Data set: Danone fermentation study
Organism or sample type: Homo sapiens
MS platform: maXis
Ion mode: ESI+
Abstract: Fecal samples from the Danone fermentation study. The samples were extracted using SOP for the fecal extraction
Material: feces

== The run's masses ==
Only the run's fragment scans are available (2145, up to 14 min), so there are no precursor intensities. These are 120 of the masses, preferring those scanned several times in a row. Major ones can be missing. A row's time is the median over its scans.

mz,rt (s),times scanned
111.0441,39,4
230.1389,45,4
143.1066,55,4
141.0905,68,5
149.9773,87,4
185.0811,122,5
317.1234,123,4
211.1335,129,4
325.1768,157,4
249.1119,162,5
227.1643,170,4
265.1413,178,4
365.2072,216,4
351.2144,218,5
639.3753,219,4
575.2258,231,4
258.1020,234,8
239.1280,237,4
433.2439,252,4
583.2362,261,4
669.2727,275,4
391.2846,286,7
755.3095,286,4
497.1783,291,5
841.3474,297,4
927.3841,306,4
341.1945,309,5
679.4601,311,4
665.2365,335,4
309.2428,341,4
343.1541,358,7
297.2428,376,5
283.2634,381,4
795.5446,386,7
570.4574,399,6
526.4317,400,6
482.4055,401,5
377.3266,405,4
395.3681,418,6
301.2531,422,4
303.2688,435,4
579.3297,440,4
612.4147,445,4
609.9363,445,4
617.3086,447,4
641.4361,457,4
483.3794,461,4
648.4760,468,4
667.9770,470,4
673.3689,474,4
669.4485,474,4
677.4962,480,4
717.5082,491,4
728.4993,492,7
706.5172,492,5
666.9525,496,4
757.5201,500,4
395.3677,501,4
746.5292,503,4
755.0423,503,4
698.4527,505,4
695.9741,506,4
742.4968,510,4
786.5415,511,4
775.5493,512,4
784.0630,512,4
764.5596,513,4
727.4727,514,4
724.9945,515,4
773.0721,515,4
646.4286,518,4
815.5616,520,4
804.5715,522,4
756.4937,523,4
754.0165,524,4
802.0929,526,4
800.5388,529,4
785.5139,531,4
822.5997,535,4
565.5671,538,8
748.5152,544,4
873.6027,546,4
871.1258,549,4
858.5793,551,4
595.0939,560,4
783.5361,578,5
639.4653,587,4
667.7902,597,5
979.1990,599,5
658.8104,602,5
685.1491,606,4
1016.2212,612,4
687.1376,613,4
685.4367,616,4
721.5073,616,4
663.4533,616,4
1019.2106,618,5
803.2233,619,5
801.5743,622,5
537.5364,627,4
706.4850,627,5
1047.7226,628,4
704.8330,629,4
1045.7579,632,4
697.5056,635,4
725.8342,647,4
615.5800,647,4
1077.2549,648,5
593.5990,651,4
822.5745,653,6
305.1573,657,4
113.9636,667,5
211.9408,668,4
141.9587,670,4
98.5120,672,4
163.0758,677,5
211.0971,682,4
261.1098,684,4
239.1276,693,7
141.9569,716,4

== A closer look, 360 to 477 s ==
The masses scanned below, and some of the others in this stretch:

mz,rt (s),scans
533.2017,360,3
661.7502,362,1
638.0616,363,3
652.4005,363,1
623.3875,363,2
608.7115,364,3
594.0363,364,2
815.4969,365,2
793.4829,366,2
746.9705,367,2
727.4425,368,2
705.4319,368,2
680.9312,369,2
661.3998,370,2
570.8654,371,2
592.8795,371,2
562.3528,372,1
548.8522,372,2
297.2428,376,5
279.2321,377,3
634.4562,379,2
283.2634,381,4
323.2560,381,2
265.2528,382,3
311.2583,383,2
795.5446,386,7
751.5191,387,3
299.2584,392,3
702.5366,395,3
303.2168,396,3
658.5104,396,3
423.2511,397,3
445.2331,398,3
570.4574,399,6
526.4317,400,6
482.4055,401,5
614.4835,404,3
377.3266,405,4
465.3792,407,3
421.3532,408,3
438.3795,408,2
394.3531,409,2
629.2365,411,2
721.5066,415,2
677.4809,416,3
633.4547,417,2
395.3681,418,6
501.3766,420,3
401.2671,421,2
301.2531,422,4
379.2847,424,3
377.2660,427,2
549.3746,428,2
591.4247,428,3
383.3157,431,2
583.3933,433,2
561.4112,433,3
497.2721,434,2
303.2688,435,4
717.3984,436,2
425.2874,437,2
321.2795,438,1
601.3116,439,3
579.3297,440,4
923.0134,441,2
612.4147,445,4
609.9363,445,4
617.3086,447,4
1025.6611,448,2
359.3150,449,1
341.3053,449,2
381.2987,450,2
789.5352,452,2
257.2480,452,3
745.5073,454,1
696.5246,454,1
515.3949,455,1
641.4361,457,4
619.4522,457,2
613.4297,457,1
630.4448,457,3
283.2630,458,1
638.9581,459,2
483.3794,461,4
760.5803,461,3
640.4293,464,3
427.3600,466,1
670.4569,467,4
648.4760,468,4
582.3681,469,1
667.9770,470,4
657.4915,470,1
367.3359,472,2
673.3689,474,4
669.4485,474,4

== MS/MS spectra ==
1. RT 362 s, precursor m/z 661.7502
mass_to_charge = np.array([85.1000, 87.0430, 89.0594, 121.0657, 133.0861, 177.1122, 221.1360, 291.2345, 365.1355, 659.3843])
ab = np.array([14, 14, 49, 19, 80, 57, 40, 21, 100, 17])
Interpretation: Low-mass fragments fit 133.0861 C6H13O3+, 89.0594 C4H9O2+, 87.0430 C4H7O2+.

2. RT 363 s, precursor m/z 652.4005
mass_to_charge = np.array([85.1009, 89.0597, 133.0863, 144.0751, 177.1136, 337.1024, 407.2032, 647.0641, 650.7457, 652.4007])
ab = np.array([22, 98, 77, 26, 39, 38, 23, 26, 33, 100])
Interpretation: Low-mass fragments fit 133.0863 C6H13O3+, 89.0597 C4H9O2+, 85.1009 C6H13+.

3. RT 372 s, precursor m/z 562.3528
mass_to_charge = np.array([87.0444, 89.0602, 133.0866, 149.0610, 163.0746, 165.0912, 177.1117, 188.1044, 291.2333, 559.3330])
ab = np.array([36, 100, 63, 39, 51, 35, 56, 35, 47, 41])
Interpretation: Low-mass fragments fit 133.0866 C6H13O3+, 89.0602 C4H9O2+, 87.0444 C4H7O2+.

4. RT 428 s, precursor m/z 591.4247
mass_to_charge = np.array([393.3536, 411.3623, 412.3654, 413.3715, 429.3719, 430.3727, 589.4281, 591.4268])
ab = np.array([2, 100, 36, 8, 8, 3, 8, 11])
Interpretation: Ion C35H59O7+, likely [M+H]+ of C35H58O7; structure open.
Candidates for C35H58O7 [M+H]+, with the chance of each: CCC(CCC(C)C1CCC2C3C(=O)C=C4CC(OC5OC(CO)C(O)C(O)C5O)CCC4(C)C3CCC12C)C(C)C (47%) | none of these (53%)
Peak formulas, by exact mass: 411.3623 = C29H47O+ loss of C6H12O6 | 429.3719 = C29H49O2+ loss of C6H10O5 | 591.4268 = C35H59O7+ precursor

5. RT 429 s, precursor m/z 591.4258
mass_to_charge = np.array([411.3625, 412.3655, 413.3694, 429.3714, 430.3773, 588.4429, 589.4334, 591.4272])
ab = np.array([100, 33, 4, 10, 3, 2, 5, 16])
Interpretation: Ion C35H59O7+, likely [M+H]+ of C35H58O7; structure open.
Candidates for C35H58O7 [M+H]+, with the chance of each: CCC(CCC(C)C1CCC2C3C(=O)C=C4CC(OC5OC(CO)C(O)C(O)C5O)CCC4(C)C3CCC12C)C(C)C (47%) | none of these (53%)
Peak formulas, by exact mass: 411.3625 = C29H47O+ loss of C6H12O6 | 429.3714 = C29H49O2+ loss of C6H10O5 | 591.4272 = C35H59O7+ precursor

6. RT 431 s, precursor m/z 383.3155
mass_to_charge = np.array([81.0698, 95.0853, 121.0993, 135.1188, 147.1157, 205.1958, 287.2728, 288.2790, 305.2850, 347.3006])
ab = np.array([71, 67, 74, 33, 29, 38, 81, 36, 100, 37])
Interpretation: Ion C23H43O4+, likely [M+H]+ of C23H42O4; structure open. Class: Fatty Acyls.
Candidates for C23H42O4 [M+H]+, with the chance of each: 2,4-dihydroxyhenicosa-12,15-dienyl acetate, CCCCCC=CCC=CCCCCCCCC(O)CC(O)COC(C)=O (37%) | none of these (63%)
Peak formulas, by exact mass: 81.0698 = C6H9+ | 95.0853 = C7H11+ | 147.1157 = C11H15+ | 205.1958 = C15H25+ loss of C8H18O4 | 287.2728 = C21H35+ | 305.2850 = C21H37O+ loss of C2H6O3

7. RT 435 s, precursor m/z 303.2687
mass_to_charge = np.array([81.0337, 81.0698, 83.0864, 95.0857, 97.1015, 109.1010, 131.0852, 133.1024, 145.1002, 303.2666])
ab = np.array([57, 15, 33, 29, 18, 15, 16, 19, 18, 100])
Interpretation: Ion formula C21H35O+; adduct and structure open.
Candidates for C21H34O [M+H]+, with the chance of each: 2-[(8Z,11Z)-heptadeca-8,11-dienyl]furan, CCCCCC=CCC=CCCCCCCCc1ccco1 (11%) | none of these (89%)
Peak formulas, by exact mass: 81.0337 = C5H5O+ | 81.0698 = C6H9+ | 83.0864 = C6H11+ | 95.0857 = C7H11+ | 97.1015 = C7H13+ | 109.1010 = C8H13+ loss of C13H22O | 131.0852 = C10H11+ loss of C11H24O | 145.1002 = C11H13+ loss of C10H22O | 303.2666 = C21H35O+ precursor

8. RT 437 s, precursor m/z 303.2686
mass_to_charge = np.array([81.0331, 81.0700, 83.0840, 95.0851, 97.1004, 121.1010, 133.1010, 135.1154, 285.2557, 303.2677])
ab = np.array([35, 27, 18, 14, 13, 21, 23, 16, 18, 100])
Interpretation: Ion formula C21H35O+; adduct and structure open.
Peak formulas, by exact mass: 81.0331 = C5H5O+ | 81.0700 = C6H9+ | 95.0851 = C7H11+ | 97.1004 = C7H13+ | 121.1010 = C9H13+ loss of C12H22O | 133.1010 = C10H13+ loss of C11H22O | 285.2557 = C21H33+ loss of H2O | 303.2677 = C21H35O+ precursor

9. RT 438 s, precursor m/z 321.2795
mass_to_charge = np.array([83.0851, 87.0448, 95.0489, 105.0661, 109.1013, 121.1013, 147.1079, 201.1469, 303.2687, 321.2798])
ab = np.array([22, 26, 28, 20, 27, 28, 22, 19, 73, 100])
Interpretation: Ion formula C21H37O2+; adduct and structure open.

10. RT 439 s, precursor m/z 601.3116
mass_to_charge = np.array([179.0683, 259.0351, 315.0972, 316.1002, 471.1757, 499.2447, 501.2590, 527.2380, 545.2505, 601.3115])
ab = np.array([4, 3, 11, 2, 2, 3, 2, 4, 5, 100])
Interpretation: Ion C28H51NaO10P+, likely [M+Na]+ of C28H51O10P; structure open.
Peak formulas, by exact mass: 179.0683 = C8H12NaO3+ | 471.1757 = C20H33NaO9P+ loss of C8H18O | 527.2380 = C24H41NaO9P+ loss of C4H10O | 545.2505 = C24H43NaO10P+ loss of C4H8 | 601.3115 = C28H51NaO10P+ precursor

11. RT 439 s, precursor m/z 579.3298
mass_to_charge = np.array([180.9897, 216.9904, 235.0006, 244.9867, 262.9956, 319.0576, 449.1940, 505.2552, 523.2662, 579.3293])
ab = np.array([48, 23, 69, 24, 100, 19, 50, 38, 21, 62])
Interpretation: Elutes with scan 10, and together they fit one molecule, C28H51O10P, as [M+Na]+ there and [M+H]+ here. That would make the ion C28H52O10P+.
Peak formulas, by exact mass: 180.9897 = C4H6O6P+ | 216.9904 = C7H6O6P+ | 235.0006 = C7H8O7P+ | 449.1940 = C20H34O9P+ loss of C8H18O | 505.2552 = C24H42O9P+ loss of C4H10O | 523.2662 = C24H44O10P+ loss of C4H8 | 579.3293 = C28H52O10P+ precursor

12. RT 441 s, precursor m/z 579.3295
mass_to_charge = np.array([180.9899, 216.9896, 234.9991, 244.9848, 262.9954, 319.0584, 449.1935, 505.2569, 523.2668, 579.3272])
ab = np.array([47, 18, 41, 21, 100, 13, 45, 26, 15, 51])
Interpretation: Appears at about the same time as scan 10, and together they fit one molecule, C28H51O10P, as [M+Na]+ there and [M+H]+ here. That would make the ion C28H52O10P+.
Peak formulas, by exact mass: 180.9899 = C4H6O6P+ | 216.9896 = C7H6O6P+ | 234.9991 = C7H8O7P+ | 244.9848 = C8H6O7P+ | 262.9954 = C8H8O8P+ | 449.1935 = C20H34O9P+ loss of C8H18O | 505.2569 = C24H42O9P+ loss of C4H10O | 523.2668 = C24H44O10P+ loss of C4H8 | 579.3272 = C28H52O10P+ precursor

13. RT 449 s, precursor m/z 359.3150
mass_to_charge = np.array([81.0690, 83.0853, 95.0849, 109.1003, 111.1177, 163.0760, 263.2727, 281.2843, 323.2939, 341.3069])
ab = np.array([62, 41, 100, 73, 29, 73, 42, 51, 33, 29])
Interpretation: Ion formula C21H43O4+; adduct and structure open.
Peak formulas, by exact mass: 81.0690 = C6H9+ | 83.0853 = C6H11+ | 95.0849 = C7H11+ | 109.1003 = C8H13+ | 263.2727 = C19H35+ | 281.2843 = C19H37O+ loss of C2H6O3 | 323.2939 = C21H39O2+ loss of 2 H2O

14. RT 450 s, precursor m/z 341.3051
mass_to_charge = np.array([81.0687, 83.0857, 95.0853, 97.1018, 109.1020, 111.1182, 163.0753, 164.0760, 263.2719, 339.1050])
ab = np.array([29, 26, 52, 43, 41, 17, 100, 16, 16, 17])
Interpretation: Ion formula C21H41O3+; adduct and structure open. This scan alone may not settle the call.

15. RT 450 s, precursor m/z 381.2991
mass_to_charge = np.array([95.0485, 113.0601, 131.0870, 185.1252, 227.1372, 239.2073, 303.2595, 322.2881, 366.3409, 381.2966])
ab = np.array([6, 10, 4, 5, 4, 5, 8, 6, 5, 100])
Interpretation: Ion formula C21H42NaO4+; adduct and structure open. Another ion of the same compound would help confirm this.

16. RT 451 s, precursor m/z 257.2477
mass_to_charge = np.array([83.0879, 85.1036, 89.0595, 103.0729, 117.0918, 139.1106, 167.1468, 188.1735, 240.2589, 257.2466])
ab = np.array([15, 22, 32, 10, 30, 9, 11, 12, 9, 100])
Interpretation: Ion C16H33O2+, likely [M+H]+ of C16H32O2; structure open.

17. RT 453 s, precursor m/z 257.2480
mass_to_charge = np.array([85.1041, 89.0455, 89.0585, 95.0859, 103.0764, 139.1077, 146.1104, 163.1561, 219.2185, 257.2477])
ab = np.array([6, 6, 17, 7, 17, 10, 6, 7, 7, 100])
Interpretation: Ion formula C16H33O2+; adduct and structure open.

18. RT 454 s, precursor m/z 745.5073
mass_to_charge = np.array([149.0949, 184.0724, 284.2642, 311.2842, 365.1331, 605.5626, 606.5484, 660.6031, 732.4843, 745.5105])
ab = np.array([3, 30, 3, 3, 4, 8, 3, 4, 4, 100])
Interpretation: Unassigned.

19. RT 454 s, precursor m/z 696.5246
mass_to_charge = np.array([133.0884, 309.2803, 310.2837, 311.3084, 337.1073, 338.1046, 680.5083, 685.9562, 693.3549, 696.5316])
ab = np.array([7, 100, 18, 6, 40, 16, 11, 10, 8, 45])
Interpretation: Tentative composition C36H74NO11+. This scan alone may not settle the call.

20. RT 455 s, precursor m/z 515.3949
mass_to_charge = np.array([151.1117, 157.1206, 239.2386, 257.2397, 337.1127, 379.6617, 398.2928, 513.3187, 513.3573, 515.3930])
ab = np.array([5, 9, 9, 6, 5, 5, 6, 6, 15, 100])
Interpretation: Low-mass fragments fit 151.1117 C10H15O+.

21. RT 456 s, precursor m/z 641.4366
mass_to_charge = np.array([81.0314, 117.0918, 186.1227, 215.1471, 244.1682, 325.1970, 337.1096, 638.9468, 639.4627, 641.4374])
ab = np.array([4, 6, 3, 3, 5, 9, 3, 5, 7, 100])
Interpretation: Low-mass fragments fit 117.0918 C6H13O2+.

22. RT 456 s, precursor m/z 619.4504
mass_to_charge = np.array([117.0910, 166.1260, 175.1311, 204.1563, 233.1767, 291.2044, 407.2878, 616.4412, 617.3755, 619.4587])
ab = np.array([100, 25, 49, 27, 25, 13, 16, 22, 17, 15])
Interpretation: Low-mass fragments fit 117.0910 C6H13O2+.

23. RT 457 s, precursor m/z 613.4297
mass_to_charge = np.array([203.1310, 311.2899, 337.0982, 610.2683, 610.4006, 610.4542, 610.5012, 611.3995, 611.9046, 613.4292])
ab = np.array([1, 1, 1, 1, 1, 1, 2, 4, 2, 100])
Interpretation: Tentative composition C32H62NaO9+. Another ion of the same compound would help confirm this.

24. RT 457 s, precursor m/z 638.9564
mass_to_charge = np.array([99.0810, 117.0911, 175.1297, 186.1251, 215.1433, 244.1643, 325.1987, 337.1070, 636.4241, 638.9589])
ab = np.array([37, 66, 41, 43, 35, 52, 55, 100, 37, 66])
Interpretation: Low-mass fragments fit 117.0911 C6H13O2+, 99.0810 C6H11O+.

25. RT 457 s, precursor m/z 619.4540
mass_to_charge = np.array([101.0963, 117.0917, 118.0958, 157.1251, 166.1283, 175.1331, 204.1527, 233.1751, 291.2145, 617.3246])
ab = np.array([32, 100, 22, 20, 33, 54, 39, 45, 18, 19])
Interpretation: Low-mass fragments fit 117.0917 C6H13O2+, 101.0963 C6H13O+.

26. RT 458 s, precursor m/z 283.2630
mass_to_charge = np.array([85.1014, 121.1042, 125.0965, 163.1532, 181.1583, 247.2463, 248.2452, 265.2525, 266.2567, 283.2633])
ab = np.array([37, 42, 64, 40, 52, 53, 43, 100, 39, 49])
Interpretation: Ion formula C18H35O2+; adduct and structure open. This scan alone may not settle the call. Much of the strong signal is not assigned to this ion.

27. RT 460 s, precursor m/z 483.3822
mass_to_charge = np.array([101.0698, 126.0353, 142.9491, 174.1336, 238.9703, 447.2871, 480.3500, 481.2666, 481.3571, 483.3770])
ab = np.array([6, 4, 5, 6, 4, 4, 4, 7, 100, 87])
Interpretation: Tentative composition C30H52NaO3+. This scan alone may not settle the call.

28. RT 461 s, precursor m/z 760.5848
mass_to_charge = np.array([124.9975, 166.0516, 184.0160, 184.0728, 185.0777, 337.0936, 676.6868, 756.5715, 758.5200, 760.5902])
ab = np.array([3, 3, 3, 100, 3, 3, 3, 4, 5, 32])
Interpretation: Fragments are those of a phosphatidylcholine. Mass fits PC 34:1, C42H82NO8P, as [M+H]+.
Peak formulas, by exact mass: 184.0728 = C5H15NO4P+ | 760.5902 = C42H83NO8P+ precursor

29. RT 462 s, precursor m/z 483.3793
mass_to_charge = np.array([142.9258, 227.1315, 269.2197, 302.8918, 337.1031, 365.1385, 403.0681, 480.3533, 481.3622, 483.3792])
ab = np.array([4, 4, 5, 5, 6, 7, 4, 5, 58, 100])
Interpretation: Tentative composition C30H52NaO3+. This scan alone may not settle the call.

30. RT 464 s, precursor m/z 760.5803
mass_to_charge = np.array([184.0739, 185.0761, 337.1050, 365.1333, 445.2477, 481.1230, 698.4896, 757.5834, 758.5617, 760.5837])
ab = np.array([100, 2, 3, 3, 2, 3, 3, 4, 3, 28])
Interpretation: Fragments are those of a phosphatidylcholine. Mass fits PC 34:1, C42H82NO8P, as [M+H]+.
Peak formulas, by exact mass: 184.0739 = C5H15NO4P+ | 760.5837 = C42H83NO8P+ precursor

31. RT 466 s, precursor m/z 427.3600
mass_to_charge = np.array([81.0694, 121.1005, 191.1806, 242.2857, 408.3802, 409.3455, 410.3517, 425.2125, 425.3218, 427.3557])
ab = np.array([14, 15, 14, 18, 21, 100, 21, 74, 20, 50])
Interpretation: Low-mass fragments fit 121.1005 C9H13+, 81.0694 C6H9+.

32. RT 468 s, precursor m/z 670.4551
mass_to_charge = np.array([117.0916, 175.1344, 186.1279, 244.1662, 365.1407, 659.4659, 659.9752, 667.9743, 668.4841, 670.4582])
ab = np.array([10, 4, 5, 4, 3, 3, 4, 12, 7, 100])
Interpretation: Low-mass fragments fit 117.0916 C6H13O2+.

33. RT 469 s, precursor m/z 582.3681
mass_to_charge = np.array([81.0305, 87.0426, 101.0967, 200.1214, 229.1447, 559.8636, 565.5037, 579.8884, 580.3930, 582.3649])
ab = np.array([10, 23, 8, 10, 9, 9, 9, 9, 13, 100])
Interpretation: Low-mass fragments fit 101.0967 C6H13O+.

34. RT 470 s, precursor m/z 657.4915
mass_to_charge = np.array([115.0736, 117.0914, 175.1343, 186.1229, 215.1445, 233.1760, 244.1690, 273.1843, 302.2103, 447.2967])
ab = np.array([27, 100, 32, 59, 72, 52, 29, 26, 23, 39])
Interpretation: Low-mass fragments fit 117.0914 C6H13O2+.

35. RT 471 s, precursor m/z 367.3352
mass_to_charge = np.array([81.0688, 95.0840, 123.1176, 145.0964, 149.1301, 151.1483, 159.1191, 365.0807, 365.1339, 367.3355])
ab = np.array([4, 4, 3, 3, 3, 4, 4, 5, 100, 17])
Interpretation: Ion formula C27H43+; adduct and structure open. This scan alone may not settle the call. Much of the strong signal is not assigned to this ion.

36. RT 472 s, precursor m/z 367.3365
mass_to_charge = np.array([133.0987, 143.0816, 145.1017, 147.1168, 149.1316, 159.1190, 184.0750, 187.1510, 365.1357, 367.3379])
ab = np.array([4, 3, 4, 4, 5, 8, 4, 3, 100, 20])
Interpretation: Ion formula C27H43+; adduct and structure open. This scan alone may not settle the call. Much of the strong signal is not assigned to this ion.

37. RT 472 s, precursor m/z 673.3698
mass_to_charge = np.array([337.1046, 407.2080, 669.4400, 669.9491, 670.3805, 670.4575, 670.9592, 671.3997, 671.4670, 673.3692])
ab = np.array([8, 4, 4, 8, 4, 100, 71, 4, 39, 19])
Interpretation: Tentative composition C39H54NaO8+. Another ion of the same compound would help confirm this. Much of the strong signal is not assigned to this ion.

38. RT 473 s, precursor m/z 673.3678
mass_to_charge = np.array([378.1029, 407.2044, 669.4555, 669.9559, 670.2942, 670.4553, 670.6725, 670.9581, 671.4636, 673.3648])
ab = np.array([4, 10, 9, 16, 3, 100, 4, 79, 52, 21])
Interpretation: Tentative composition C39H54NaO8+. Another ion of the same compound would help confirm this. Much of the strong signal is not assigned to this ion.

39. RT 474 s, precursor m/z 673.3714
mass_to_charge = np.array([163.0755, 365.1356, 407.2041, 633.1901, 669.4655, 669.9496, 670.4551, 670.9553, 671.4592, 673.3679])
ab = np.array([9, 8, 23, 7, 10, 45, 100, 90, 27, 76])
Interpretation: Tentative composition C39H54NaO8+. Another ion of the same compound would help confirm this. Much of the strong signal is not assigned to this ion.

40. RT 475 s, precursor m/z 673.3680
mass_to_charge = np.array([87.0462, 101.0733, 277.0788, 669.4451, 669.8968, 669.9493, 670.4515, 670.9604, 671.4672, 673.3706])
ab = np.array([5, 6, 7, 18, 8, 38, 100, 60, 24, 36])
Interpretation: Tentative composition C39H54NaO8+. Another ion of the same compound would help confirm this. Much of the strong signal is not assigned to this ion.

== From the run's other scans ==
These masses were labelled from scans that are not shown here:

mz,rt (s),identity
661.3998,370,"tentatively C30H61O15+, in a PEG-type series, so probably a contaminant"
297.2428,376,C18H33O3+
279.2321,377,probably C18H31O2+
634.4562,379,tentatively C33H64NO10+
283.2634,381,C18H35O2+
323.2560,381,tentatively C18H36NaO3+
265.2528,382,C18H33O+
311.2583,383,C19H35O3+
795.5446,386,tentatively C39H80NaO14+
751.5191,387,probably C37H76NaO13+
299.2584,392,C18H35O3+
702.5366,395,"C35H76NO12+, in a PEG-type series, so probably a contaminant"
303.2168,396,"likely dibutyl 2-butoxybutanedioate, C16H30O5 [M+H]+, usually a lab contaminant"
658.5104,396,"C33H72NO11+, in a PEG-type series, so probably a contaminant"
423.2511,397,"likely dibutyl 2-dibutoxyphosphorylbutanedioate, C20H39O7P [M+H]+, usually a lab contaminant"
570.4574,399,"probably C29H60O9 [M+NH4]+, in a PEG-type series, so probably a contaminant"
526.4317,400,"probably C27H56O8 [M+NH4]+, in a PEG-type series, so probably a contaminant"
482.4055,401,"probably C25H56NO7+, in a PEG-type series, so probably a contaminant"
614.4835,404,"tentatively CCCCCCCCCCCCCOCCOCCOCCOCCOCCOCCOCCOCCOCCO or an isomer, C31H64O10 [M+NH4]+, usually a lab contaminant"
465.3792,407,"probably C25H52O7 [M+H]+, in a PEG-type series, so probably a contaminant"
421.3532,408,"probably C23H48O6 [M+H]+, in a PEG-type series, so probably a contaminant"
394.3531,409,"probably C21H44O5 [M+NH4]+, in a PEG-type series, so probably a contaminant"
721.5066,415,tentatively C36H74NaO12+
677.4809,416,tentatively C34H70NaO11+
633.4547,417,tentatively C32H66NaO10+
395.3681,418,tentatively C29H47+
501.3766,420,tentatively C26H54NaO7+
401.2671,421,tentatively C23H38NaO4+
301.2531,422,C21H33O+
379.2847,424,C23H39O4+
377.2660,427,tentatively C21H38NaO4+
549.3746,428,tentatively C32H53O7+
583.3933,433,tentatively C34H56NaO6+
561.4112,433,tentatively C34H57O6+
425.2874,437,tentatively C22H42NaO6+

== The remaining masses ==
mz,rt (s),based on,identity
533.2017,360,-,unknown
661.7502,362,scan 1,unknown
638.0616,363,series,"probably an ethoxylated polymer, one of a series 44.026 Da apart in neutral mass"
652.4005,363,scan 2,unknown
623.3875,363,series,"probably an ethoxylated polymer, one of a series 44.026 Da apart in neutral mass"
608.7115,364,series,"probably an ethoxylated polymer, one of a series 44.026 Da apart in neutral mass"
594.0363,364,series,"probably an ethoxylated polymer, one of a series 44.026 Da apart in neutral mass"
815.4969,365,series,"probably an ethoxylated polymer, one of a series 44.026 Da apart in neutral mass"
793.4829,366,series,"probably an ethoxylated polymer, one of a series 44.026 Da apart in neutral mass"
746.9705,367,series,"probably an ethoxylated polymer, one of a series 44.026 Da apart in neutral mass"
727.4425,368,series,"probably an ethoxylated polymer, one of a series 44.026 Da apart in neutral mass"
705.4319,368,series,"probably an ethoxylated polymer, one of a series 44.026 Da apart in neutral mass"
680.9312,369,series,"probably an ethoxylated polymer, one of a series 44.026 Da apart in neutral mass"
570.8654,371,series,"probably an ethoxylated polymer, one of a series 44.026 Da apart in neutral mass"
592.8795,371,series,"probably an ethoxylated polymer, one of a series 44.026 Da apart in neutral mass"
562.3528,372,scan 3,unknown
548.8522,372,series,"probably an ethoxylated polymer, one of a series 44.026 Da apart in neutral mass"
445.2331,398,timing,"probably [M+Na]+ of the molecule that gives 423.2511 (likely dibutyl 2-dibutoxyphosphorylbutanedioate), usually a lab contaminant"
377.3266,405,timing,"probably [M+H]+ of the molecule that gives 394.3531 (C21H44O5), in a PEG-type series, so probably a contaminant"
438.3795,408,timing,"probably [M+NH4]+ of the molecule that gives 421.3532 (C23H48O6), in a PEG-type series, so probably a contaminant"
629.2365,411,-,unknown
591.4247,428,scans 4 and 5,probably C35H58O7 [M+H]+
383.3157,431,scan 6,probably C23H42O4 [M+H]+
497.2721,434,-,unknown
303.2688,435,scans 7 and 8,C21H35O+
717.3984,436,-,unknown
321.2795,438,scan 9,probably C21H37O2+
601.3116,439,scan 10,probably C28H51O10P [M+Na]+
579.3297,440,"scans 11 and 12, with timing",probably [M+H]+ of the molecule that gives 601.3116 (C28H51O10P)
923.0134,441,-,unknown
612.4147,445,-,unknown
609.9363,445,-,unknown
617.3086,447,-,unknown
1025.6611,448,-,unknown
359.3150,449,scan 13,C21H43O4+
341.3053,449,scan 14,probably C21H41O3+
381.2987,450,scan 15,probably C21H42NaO4+
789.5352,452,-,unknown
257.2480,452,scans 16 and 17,probably C16H32O2 [M+H]+
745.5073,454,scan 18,unknown
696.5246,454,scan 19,tentatively C36H74NO11+
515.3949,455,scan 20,unknown
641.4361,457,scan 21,unknown
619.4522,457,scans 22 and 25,unknown
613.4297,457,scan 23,tentatively C32H62NaO9+
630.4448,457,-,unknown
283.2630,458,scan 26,probably C18H35O2+ (the spectrum may be mixed)
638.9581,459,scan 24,unknown
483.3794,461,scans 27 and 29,tentatively C30H52NaO3+
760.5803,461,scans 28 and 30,"PC 34:1, C42H82NO8P [M+H]+"
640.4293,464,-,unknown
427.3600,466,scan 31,unknown
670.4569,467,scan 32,unknown
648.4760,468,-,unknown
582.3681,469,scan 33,unknown
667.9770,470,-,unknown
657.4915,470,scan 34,unknown
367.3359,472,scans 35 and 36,probably C27H43+ (the spectrum may be mixed)
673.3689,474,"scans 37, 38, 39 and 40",tentatively C39H54NaO8+ (the spectrum may be mixed)
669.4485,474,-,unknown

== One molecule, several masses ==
- At 397 s, 2 masses probably come from one molecule, likely dibutyl 2-dibutoxyphosphorylbutanedioate (C20H39O7P), usually a lab contaminant: 423.2511 [M+H]+ and 445.2331 [M+Na]+.
- At 408 s, 2 masses probably come from one molecule, C23H48O6, in a PEG-type series, so probably a contaminant: 421.3532 [M+H]+ and 438.3795 [M+NH4]+.
- At 409 s, 2 masses probably come from one molecule, C21H44O5, in a PEG-type series, so probably a contaminant: 394.3531 [M+NH4]+ and 377.3266 [M+H]+.
- At 439 s, 2 masses probably come from one molecule, C28H51O10P: 601.3116 [M+Na]+ and 579.3297 [M+H]+.